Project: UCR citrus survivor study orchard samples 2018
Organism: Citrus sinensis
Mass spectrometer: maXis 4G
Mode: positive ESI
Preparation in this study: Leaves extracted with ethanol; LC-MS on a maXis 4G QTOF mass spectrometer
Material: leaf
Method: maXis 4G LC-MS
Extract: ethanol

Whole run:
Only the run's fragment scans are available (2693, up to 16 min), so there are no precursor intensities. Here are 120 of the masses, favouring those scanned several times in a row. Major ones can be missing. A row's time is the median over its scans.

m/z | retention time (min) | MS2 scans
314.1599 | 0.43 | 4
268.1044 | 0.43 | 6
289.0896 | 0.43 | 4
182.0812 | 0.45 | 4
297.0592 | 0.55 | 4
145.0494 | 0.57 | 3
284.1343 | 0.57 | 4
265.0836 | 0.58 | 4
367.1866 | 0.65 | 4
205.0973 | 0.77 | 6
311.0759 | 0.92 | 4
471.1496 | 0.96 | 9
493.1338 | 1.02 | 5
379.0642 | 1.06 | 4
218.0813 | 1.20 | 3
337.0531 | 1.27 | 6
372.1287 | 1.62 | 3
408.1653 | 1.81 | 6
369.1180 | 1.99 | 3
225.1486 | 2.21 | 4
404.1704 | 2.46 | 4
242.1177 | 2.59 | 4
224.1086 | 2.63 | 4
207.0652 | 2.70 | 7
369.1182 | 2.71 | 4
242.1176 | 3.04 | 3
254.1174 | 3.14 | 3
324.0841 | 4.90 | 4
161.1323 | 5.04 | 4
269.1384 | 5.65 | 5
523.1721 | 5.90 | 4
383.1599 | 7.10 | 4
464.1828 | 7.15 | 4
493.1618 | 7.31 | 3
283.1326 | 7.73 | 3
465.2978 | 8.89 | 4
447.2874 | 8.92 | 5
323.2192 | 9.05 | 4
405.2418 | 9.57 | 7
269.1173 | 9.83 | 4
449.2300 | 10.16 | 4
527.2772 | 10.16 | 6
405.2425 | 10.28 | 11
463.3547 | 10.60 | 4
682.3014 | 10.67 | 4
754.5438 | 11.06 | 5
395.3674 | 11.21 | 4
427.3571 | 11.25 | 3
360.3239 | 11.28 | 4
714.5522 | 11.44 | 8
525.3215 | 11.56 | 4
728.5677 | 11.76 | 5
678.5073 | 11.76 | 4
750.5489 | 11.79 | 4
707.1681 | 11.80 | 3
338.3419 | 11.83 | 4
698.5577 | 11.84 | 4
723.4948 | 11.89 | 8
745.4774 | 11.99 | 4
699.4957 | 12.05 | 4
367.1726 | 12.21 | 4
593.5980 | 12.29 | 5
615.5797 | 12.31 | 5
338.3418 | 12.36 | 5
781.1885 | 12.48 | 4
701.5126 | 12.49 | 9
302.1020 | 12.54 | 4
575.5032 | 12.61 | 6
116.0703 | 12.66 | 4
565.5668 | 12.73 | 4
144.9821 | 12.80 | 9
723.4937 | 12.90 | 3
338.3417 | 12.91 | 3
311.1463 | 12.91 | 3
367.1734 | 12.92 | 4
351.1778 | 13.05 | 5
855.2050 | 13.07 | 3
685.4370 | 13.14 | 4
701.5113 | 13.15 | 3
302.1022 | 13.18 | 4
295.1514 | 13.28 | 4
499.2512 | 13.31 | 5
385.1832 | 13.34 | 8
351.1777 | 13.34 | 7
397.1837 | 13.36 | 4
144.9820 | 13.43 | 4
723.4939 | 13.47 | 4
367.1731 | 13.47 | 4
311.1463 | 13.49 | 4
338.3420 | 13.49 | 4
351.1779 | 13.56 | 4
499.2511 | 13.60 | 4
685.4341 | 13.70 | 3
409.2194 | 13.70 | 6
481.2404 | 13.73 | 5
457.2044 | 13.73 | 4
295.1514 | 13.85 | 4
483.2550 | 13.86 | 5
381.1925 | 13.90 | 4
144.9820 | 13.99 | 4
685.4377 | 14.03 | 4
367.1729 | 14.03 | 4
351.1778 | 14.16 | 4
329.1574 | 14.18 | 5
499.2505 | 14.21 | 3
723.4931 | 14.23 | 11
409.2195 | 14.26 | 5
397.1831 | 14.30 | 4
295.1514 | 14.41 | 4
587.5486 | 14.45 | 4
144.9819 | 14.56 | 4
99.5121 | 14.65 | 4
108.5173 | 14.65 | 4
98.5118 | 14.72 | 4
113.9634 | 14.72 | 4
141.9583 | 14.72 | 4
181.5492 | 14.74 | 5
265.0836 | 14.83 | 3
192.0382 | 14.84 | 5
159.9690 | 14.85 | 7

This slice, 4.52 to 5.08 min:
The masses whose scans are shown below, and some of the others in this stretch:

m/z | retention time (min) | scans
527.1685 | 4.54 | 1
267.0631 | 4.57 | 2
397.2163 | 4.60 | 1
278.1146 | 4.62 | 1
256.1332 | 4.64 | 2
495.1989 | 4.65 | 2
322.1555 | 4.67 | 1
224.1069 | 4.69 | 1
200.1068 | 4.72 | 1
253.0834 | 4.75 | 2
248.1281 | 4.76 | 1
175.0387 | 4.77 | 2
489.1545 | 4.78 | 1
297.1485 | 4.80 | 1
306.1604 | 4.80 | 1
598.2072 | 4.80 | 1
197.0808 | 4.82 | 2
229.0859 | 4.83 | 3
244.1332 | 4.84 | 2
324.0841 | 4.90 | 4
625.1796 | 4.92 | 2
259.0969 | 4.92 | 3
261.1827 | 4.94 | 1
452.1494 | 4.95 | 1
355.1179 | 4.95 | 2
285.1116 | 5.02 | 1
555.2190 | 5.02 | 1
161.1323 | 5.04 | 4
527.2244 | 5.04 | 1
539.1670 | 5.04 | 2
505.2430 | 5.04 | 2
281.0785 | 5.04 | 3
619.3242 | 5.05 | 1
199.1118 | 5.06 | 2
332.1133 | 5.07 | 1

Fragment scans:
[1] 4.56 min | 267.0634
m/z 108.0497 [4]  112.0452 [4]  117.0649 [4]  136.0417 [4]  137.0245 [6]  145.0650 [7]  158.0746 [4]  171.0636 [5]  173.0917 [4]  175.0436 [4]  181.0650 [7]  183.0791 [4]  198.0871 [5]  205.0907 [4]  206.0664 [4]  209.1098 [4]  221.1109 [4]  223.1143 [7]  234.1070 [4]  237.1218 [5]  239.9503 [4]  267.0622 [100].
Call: Ion formula C14H12NaO4+; adduct and structure open. This ion alone may not settle the call.

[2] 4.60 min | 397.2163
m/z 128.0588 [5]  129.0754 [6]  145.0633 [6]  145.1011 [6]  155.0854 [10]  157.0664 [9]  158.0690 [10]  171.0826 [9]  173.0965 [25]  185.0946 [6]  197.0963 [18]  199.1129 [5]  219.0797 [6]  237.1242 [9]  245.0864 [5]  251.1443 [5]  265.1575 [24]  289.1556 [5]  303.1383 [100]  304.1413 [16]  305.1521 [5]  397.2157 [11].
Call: By mass alone: 155.0854 C12H11+, 145.1011 C11H13+. No formula scored well. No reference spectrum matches.

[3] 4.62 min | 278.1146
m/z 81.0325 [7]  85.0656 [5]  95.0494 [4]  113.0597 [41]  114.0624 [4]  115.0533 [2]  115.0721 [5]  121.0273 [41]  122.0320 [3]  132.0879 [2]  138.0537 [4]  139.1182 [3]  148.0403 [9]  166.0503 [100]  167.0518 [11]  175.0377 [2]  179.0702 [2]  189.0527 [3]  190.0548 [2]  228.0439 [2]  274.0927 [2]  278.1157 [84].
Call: Ion formula C16H17NNaO2+; adduct and structure open. This ion alone may not settle the call.

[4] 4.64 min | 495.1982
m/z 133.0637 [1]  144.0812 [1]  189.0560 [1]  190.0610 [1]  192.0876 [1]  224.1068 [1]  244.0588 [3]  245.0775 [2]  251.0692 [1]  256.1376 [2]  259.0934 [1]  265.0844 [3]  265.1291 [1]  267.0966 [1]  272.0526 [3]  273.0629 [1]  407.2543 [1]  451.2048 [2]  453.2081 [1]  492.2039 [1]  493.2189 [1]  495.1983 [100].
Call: Ion formula probably C26H32NaO8+. This scan alone may not settle the call.

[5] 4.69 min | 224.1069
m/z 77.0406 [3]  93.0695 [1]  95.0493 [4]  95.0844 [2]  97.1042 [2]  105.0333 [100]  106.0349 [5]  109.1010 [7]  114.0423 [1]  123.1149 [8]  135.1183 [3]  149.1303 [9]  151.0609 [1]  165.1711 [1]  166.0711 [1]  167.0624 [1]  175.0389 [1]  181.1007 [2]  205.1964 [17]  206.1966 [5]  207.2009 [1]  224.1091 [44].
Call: Ion formula C15H14NO+; adduct and structure open. This scan alone may not settle the call. Estimated probability 0.98.
Fragment ions: 95.0493: C6H7O+; 105.0333: C7H5O+; 224.1091: precursor

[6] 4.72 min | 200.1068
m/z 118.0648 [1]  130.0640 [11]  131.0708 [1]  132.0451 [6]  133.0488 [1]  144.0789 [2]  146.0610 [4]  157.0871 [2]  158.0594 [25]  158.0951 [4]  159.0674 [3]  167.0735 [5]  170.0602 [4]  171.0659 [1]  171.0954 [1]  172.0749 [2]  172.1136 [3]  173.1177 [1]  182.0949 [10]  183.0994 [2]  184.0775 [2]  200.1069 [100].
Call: Ion formula C13H14NO+; adduct and structure open. This scan alone may not settle the call. Estimated probability 0.98.
Candidates for C13H13NO [M+H]+, with the chance of each: 3-(3'-Methyl-2'-butenylidene)-2-indolinone, CC(C)=CC=C1C(=O)Nc2ccccc21 0.13; 2-(3-methylbut-2-enylidene)-1H-indol-3-one, CC(C)=CC=C1Nc2ccccc2C1=O 0.03; C=C1CC2(C)c3ccccc3NC(=O)C12 0.03; none of these 0.81
Fragment ions: 118.0648: C8H8N+; 130.0640: C9H8N+; 132.0451: C8H6NO+; 158.0594: C10H8NO+; 159.0674: C10H9NO+•; 167.0735: C12H9N+•; 170.0602: C11H8NO+; 172.0749: C11H10NO+; 200.1069: precursor

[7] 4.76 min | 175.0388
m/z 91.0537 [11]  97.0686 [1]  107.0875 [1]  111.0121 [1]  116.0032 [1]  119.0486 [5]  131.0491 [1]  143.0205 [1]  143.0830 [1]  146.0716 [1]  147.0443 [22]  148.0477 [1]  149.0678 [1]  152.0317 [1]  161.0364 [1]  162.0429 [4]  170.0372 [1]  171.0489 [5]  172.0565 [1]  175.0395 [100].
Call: C10H7O3+; most likely C10H6O3 as [M+H]+. No structure assigned. Estimated probability 0.76.
Candidates for C10H6O3 [M+H]+, with the chance of each: 4-oxochromene-6-carbaldehyde, O=Cc1ccc2occc(=O)c2c1 0.08; 4-oxochromene-8-carbaldehyde, O=Cc1cccc2c(=O)ccoc12 0.06; 4-oxochromene-7-carbaldehyde, O=Cc1ccc2c(=O)ccoc2c1 0.03; none of these 0.83
Fragment ions: 91.0537: C7H7+; 119.0486: C8H7O+; 147.0443: C9H7O2+; 175.0395: precursor

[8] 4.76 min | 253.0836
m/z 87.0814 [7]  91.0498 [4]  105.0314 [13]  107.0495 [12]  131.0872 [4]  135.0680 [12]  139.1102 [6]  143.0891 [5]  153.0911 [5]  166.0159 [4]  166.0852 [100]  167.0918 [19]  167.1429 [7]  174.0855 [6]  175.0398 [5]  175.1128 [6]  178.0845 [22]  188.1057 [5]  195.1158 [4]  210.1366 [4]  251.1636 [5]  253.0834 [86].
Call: Ion formula probably C14H14NaO3+. This ion alone may not settle the call. Some main peaks are unassigned, so the spectrum may be mixed.

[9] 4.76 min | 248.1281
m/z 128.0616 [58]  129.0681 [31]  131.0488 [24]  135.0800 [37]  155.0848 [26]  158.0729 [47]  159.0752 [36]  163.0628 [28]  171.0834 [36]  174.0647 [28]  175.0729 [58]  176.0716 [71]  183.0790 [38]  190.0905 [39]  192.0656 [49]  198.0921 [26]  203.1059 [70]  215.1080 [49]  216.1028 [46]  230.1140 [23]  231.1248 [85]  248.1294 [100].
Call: Precursor loses CH4O to 216.1028, CH3NO to 203.1059, C4H8 to 192.0656. By mass alone: 155.0848 C12H11+, 135.0800 C9H11O+. No formula scored well. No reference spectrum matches.

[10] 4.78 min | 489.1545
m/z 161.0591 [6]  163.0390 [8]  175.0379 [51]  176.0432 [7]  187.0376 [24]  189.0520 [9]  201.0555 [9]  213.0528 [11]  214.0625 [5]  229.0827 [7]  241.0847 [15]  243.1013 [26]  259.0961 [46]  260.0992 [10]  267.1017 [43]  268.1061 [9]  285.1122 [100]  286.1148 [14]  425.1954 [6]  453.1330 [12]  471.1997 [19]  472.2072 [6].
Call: Precursor loses 2 H2O to 453.1330. No formula scored well. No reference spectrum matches.

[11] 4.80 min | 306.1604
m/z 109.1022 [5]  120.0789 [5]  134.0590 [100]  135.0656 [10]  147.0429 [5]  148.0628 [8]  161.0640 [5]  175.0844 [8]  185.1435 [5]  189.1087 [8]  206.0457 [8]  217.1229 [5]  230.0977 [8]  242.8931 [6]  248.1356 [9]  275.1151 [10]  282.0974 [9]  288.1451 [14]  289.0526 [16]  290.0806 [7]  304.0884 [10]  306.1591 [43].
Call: C19H20N3O+; most likely C19H19N3O as [M+H]+. No structure assigned. This scan alone may not settle the call. Estimated probability 0.79.
Candidates for C19H19N3O [M+H]+, with the chance of each: Goshuyuamide I, CNc1ccccc1C(=O)N1CCc2c([nH]c3ccccc23)C1 0.24; CN1c2ccccc2C(=O)N2CCC3c4ccccc4NC3C21 0.11; none of these 0.65
Fragment ions: 134.0590: C8H8NO+; 306.1591: precursor

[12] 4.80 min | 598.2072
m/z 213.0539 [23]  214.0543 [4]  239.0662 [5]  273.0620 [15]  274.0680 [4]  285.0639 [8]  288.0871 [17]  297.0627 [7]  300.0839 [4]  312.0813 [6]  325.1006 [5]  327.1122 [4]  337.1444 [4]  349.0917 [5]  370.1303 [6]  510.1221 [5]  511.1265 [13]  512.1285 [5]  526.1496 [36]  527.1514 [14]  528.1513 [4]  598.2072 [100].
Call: Ion formula probably C34H32NO9+. Estimated probability 0.51.
Fragment ions: 213.0539: C13H9O3+; 273.0620: C14H11NO5+•; 285.0639: C15H11NO5+•; 288.0871: C15H14NO5+; 297.0627: C16H11NO5+•; 300.0839: C13H16O8+•; 337.1444: C21H21O4+; 349.0917: C17H17O8+; 511.1265: C29H21NO8+•; 526.1496: C30H24NO8+; 598.2072: precursor

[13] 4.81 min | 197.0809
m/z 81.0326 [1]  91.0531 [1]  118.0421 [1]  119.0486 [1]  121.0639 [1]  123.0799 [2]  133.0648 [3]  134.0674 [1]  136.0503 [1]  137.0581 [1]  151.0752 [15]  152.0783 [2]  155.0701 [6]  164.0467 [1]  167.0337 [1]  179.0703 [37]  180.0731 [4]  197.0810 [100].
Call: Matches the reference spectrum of Xanthoxylin. Formula C10H12O4, ion [M+H]+, structure COc1cc(O)c(C(C)=O)c(OC)c1. Belongs to Organooxygen compounds.
Fragment ions: 81.0326: C5H5O+; 91.0531: C7H7+; 119.0486: C8H7O+; 121.0639: C8H9O+; 123.0799: C8H11O+; 133.0648: C9H9O+; 151.0752: C9H11O2+; 155.0701: C8H11O3+; 179.0703: C10H11O3+; 197.0810: precursor

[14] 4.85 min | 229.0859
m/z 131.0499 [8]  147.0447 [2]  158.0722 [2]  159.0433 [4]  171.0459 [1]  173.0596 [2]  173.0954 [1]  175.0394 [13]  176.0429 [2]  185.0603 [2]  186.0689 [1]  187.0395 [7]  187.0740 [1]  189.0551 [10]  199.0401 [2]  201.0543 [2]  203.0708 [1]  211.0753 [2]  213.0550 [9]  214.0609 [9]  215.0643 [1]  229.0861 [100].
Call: C14H13O3+; most likely C14H12O3 as [M+H]+. No structure assigned. Estimated probability 0.95.
Candidates for C14H12O3 [M+H]+, with the chance of each: Seselin, CC1(C)C=Cc2c(ccc3ccc(=O)oc23)O1 0.19; Xanthyletin, CC1(C)C=Cc2cc3ccc(=O)oc3cc2O1 0.11; none of these 0.70
Fragment ions: 131.0499: C9H7O+; 147.0447: C9H7O2+; 158.0722: C11H10O+•; 159.0433: C10H7O2+; 173.0596: C11H9O2+; 173.0954: C12H13O+; 175.0394: C10H7O3+; 185.0603: C12H9O2+; 187.0395: C11H7O3+; 189.0551: C11H9O3+; 201.0543: C12H9O3+; 203.0708: C12H11O3+; 211.0753: C14H11O2+; 213.0550: C13H9O3+; 229.0861: precursor

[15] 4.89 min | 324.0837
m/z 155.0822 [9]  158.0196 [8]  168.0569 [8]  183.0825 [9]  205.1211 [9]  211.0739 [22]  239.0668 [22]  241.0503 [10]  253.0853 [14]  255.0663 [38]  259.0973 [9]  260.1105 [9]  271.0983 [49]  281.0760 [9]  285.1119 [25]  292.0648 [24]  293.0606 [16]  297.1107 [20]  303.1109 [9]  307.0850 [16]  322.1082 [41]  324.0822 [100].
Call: Ion formula C16H15NNaO5+; adduct and structure open. This ion alone may not settle the call.

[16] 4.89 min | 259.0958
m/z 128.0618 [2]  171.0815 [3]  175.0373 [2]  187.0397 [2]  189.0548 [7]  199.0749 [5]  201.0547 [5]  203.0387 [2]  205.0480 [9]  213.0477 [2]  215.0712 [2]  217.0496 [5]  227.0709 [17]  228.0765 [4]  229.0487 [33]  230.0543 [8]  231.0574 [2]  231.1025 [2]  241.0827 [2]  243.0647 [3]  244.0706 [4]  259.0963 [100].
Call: C15H15O4+; most likely C15H14O4 as [M+H]+. No structure assigned. Estimated probability 0.89.
Candidates for C15H14O4 [M+H]+, with the chance of each: Xanthoxyletin, COc1c2c(cc3oc(=O)ccc13)OC(C)(C)C=C2 0.24; 5-Methoxyseselin, COc1cc2c(c3oc(=O)ccc13)C=CC(C)(C)O2 0.07; none of these 0.69
Fragment ions: 189.0548: C11H9O3+; 199.0749: C13H11O2+; 201.0547: C12H9O3+; 217.0496: C12H9O4+; 227.0709: C14H11O3+; 229.0487: C13H9O4+; 243.0647: C14H11O4+; 259.0963: precursor

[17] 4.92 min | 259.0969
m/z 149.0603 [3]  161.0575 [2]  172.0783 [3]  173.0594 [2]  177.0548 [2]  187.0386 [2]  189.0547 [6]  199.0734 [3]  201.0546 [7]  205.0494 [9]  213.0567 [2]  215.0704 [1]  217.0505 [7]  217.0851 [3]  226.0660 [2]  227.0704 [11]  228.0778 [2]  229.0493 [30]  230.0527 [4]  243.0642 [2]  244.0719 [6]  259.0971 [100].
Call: Ion formula C15H15O4+; adduct and structure open. Estimated probability 1.00. Likely class: Coumarins and derivatives.
Fragment ions: 149.0603: C9H9O2+; 173.0594: C11H9O2+; 177.0548: C10H9O3+; 187.0386: C11H7O3+; 189.0547: C11H9O3+; 201.0546: C12H9O3+; 205.0494: C11H9O4+; 215.0704: C13H11O3+; 217.0851: C13H13O3+; 227.0704: C14H11O3+; 229.0493: C13H9O4+; 243.0642: C14H11O4+; 244.0719: C14H12O4+•; 259.0971: precursor

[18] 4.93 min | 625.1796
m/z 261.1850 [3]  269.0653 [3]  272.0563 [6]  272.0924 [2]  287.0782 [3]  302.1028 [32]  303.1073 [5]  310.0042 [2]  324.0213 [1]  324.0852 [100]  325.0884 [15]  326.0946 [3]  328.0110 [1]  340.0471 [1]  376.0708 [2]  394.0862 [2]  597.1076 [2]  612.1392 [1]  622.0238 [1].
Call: Ion formula C32H30N2NaO10+; adduct and structure open. Estimated probability 0.98.
Fragment ions: 302.1028: C16H16NO5+

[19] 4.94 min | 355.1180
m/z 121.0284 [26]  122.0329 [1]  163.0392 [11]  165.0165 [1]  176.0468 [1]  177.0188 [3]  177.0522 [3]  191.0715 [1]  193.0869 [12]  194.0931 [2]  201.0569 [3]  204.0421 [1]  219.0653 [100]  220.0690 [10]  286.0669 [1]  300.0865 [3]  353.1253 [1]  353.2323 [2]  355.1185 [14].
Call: C20H19O6+; most likely C20H18O6 as [M+H]+. No structure assigned. Estimated probability 0.99.
Fragment ions: 121.0284: C7H5O2+; 163.0392: C9H7O3+; 219.0653: C12H11O4+; 355.1185: precursor

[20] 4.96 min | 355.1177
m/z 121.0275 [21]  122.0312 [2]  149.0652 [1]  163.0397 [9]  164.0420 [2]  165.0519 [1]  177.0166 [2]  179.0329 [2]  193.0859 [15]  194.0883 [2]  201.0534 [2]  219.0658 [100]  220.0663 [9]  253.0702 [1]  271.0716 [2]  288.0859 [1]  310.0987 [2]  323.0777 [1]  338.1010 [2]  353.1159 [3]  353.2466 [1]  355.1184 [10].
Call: C20H19O6+; most likely C20H18O6 as [M+H]+. No structure assigned. Estimated probability 0.98.
Fragment ions: 121.0275: C7H5O2+; 163.0397: C9H7O3+; 193.0859: C11H13O3+; 219.0658: C12H11O4+

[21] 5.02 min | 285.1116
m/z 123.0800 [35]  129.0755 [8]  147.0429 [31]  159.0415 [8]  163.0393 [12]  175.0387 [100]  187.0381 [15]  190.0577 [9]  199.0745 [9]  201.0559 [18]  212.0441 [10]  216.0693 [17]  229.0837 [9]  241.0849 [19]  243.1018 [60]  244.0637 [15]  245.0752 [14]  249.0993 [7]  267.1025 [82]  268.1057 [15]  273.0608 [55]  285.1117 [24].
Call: C17H17O4+; most likely C17H16O4 as [M+H]+. No structure assigned. Estimated probability 0.83.
Fragment ions: 123.0800: C8H11O+; 147.0429: C9H7O2+; 163.0393: C9H7O3+; 175.0387: C10H7O3+; 187.0381: C11H7O3+; 199.0745: C13H11O2+; 241.0849: C15H13O3+; 243.1018: C15H15O3+; 285.1117: precursor

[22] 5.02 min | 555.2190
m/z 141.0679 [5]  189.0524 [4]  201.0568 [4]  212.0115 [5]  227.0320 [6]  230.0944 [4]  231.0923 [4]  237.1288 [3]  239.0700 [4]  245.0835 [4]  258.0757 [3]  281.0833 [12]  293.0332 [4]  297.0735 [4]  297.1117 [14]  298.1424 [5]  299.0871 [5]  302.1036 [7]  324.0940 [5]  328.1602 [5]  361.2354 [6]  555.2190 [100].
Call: Ion formula probably C28H36NaO10+. This scan alone may not settle the call.

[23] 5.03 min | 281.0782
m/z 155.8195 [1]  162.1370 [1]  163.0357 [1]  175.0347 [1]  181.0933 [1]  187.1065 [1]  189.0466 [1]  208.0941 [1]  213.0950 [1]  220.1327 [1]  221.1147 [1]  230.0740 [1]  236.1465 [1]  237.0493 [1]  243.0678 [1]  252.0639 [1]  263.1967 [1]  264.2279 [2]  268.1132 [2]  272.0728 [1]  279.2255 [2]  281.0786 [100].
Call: Ion formula probably C15H14NaO4+. This scan alone may not settle the call.

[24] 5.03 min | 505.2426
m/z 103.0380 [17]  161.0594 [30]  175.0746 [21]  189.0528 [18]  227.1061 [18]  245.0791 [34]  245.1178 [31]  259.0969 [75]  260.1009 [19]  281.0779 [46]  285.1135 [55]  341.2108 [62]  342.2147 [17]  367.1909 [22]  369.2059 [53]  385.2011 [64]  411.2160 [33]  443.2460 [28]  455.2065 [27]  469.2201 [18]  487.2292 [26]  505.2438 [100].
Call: C27H37O9+; most likely C27H36O9 as [M+H]+. No structure assigned. Estimated probability 0.94.
Fragment ions: 103.0380: C4H7O3+; 161.0594: C10H9O2+; 175.0746: C11H11O2+; 227.1061: C15H15O2+; 245.1178: C15H17O3+; 259.0969: C15H15O4+; 341.2108: C22H29O3+; 367.1909: C23H27O4+; 369.2059: C23H29O4+; 385.2011: C23H29O5+; 411.2160: C25H31O5+; 455.2065: C26H31O7+; 469.2201: C27H33O7+; 505.2438: precursor

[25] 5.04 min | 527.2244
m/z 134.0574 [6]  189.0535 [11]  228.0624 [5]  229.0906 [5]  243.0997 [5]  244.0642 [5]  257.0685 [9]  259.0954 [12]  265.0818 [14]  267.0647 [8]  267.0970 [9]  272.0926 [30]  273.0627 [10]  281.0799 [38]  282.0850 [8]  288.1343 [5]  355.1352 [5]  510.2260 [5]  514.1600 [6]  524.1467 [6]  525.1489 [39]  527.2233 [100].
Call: Elutes with scan 24, and together they fit one molecule, C27H36O9, as [M+H]+ there and [M+Na]+ here. The ion is then C27H36NaO9+.

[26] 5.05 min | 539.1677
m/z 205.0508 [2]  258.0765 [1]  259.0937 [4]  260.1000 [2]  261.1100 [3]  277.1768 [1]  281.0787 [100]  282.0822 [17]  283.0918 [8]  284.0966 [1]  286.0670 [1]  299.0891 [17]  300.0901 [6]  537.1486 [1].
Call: Ion formula C30H28NaO8+; adduct and structure open. Estimated probability 0.99.
Fragment ions: 259.0937: C13H16NaO4+; 281.0787: C15H14NaO4+; 299.0891: C15H16NaO5+

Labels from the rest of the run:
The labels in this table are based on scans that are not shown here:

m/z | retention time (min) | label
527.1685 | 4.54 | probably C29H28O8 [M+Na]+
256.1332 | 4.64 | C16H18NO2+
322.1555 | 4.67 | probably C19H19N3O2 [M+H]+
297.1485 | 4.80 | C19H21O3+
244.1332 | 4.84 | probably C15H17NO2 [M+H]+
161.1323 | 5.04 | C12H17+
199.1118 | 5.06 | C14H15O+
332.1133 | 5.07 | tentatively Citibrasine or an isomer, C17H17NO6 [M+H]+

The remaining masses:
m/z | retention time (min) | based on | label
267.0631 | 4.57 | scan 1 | probably C14H12NaO4+
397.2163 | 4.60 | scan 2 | not assigned
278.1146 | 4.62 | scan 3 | probably C16H17NNaO2+
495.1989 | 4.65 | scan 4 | tentatively C26H32NaO8+
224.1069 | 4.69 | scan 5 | probably C15H14NO+
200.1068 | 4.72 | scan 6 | probably C13H14NO+
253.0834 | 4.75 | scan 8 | tentatively C14H14NaO3+ (the spectrum may be mixed)
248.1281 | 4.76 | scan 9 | not assigned
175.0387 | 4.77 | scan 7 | probably C10H6O3 [M+H]+
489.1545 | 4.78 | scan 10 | not assigned
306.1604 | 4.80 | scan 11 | probably C19H19N3O [M+H]+
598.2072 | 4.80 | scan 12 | tentatively C34H32NO9+
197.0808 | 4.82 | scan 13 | putatively Xanthoxylin, C10H12O4 [M+H]+
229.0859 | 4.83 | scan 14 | probably C14H12O3 [M+H]+
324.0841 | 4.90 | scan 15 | probably C16H15NNaO5+
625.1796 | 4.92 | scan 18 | C32H30N2NaO10+
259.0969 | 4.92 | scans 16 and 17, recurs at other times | probably C15H14O4 [M+H]+ (perhaps background, or a peak's tail)
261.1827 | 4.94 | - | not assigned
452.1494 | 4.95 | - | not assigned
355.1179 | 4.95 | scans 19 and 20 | probably C20H18O6 [M+H]+
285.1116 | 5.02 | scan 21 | probably C17H16O4 [M+H]+
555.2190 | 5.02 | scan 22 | tentatively C28H36NaO10+
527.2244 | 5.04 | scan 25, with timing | probably [M+Na]+ of the molecule that gives 505.2430 (C27H36O9)
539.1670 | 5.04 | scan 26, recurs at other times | C30H28NaO8+ (perhaps background, or a peak's tail)
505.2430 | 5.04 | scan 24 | probably C27H36O9 [M+H]+
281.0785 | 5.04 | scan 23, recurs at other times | tentatively C15H14NaO4+ (perhaps background, or a peak's tail)
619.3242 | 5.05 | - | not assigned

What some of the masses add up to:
- At 5.04 min, 2 masses probably come from one molecule, C27H36O9: 505.2430 [M+H]+ and 527.2244 [M+Na]+.